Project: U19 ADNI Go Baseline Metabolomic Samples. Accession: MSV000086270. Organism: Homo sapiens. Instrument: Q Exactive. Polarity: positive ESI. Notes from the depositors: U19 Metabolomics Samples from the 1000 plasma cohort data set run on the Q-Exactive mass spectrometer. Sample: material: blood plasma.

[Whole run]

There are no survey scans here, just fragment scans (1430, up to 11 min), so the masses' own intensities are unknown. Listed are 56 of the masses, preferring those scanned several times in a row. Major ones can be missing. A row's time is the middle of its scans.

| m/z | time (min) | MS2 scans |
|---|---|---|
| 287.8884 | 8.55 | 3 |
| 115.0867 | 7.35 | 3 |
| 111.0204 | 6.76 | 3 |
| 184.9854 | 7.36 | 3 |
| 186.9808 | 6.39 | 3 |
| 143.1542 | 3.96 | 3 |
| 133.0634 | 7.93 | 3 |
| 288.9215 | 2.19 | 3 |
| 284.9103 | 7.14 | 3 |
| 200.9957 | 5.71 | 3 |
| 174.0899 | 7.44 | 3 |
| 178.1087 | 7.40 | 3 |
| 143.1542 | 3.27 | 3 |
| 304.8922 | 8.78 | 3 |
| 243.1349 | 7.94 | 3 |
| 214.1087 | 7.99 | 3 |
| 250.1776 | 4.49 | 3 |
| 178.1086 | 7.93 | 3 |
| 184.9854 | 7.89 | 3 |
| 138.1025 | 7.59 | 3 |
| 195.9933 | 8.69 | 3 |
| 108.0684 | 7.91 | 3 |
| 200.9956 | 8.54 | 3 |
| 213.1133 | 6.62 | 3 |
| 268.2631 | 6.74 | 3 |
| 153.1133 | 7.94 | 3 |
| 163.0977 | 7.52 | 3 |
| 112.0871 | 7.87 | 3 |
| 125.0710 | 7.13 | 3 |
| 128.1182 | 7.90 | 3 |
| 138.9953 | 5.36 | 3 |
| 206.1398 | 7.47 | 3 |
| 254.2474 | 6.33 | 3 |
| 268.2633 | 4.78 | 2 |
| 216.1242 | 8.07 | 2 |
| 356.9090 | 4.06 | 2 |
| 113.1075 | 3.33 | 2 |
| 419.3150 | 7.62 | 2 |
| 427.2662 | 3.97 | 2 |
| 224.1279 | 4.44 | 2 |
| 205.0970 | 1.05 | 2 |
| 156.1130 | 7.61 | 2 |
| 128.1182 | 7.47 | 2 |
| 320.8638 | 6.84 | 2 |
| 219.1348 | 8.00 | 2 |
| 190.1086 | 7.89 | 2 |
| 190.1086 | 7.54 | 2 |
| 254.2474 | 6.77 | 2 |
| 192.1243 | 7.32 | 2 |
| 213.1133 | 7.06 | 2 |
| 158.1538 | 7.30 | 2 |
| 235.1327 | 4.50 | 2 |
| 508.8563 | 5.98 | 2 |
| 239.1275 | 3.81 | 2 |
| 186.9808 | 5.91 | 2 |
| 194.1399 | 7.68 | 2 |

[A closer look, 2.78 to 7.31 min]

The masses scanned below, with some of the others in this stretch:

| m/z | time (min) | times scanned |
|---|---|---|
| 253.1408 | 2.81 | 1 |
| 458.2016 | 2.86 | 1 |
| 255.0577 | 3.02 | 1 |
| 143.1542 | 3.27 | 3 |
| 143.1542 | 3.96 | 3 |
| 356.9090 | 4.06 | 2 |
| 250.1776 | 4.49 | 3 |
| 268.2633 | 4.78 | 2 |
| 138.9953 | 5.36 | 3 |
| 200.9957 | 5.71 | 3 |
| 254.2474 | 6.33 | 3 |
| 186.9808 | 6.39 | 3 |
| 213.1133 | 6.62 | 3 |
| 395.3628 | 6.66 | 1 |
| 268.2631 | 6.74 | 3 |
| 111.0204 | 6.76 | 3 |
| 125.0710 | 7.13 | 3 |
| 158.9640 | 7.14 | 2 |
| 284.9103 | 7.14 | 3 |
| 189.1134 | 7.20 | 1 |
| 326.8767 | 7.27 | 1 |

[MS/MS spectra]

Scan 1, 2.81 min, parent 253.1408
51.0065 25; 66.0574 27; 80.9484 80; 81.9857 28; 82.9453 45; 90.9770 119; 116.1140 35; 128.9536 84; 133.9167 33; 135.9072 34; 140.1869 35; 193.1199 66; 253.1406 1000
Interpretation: Best ion formula, uncertain: C12H22NaO4+.

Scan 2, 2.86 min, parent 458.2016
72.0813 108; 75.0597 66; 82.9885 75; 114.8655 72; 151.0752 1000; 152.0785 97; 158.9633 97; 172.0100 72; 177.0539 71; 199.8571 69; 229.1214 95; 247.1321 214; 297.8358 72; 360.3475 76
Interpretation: Ion C21H32NO10+, likely [M+NH4]+ of C21H28O10; structure open. Class: Organooxygen compounds. This scan alone may not settle the call.
Chance of each structure for C21H28O10 [M+NH4]+: gamma-CEHC glucuronide, Cc1c(OC2OC(C(=O)O)C(O)C(O)C2O)cc2c(c1C)OC(C)(CCC(=O)O)CC2, p=0.40; not listed, p=0.60
Peaks: m/z 177.0539 C10H9O3+; m/z 151.0752 C9H11O2+

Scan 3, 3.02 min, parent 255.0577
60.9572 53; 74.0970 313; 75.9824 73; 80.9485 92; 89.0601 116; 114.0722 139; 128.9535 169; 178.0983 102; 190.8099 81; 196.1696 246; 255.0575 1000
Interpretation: By mass alone: 89.0601 C4H9O2+. Possible markers: 89.0601 (polyethylene glycol unit).

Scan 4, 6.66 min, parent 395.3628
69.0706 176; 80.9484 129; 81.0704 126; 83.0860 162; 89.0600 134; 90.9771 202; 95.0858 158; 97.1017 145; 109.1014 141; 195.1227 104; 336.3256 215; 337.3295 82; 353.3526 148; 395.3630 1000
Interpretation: Best ion formula, uncertain: C24H47N2O2+.
Peaks: m/z 395.3630 C24H47N2O2+ (precursor); m/z 353.3526 C22H45N2O+ (C2H2O lost); m/z 336.3256 C22H42NO+ (C2H5NO lost); m/z 109.1014 C8H13+; m/z 97.1017 C7H13+; m/z 95.0858 C7H11+; m/z 83.0860 C6H11+; m/z 81.0704 C6H9+; m/z 69.0706 C5H9+

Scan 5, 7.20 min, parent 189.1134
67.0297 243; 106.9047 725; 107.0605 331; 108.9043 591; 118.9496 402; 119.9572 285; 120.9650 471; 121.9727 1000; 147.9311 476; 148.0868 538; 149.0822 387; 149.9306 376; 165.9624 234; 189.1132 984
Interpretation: Best ion formula, uncertain: C10H13N4+. This ion alone may not settle the call. Some main peaks are unassigned, so the spectrum may be mixed.

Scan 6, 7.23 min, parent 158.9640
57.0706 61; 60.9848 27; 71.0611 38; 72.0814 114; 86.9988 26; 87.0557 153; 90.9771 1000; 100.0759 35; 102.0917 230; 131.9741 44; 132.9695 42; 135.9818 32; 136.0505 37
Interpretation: Reads as salt cluster ion.

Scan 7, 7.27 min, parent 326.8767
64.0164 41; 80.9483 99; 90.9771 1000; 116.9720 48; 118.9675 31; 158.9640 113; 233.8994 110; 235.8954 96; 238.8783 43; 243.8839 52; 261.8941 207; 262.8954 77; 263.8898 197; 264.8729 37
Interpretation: Reads as inorganic or metal-containing ion.

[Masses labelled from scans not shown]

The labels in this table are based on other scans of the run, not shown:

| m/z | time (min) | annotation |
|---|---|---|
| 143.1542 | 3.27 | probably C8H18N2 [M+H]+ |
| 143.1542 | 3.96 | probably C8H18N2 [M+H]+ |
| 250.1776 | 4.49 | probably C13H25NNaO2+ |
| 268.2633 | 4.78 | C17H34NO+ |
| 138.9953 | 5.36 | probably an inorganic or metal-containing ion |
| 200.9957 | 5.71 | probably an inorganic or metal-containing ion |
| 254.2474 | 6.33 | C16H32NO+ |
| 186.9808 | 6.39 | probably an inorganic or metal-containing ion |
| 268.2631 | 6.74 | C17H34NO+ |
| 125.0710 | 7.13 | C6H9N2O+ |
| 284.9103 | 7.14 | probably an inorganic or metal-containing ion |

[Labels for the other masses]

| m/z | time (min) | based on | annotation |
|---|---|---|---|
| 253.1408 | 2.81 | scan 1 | tentatively C12H22NaO4+ |
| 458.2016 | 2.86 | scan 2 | probably C21H28O10 [M+NH4]+ |
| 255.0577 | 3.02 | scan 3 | unlabelled |
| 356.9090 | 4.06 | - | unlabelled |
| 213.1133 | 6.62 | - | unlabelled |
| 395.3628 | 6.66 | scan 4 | tentatively C24H47N2O2+ |
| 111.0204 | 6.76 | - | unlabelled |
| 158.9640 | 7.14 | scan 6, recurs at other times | probably a salt cluster ion (perhaps background, or a peak's tail) |
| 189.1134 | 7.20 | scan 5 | tentatively C10H13N4+ (the spectrum may be mixed) |
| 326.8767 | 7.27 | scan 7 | probably an inorganic or metal-containing ion |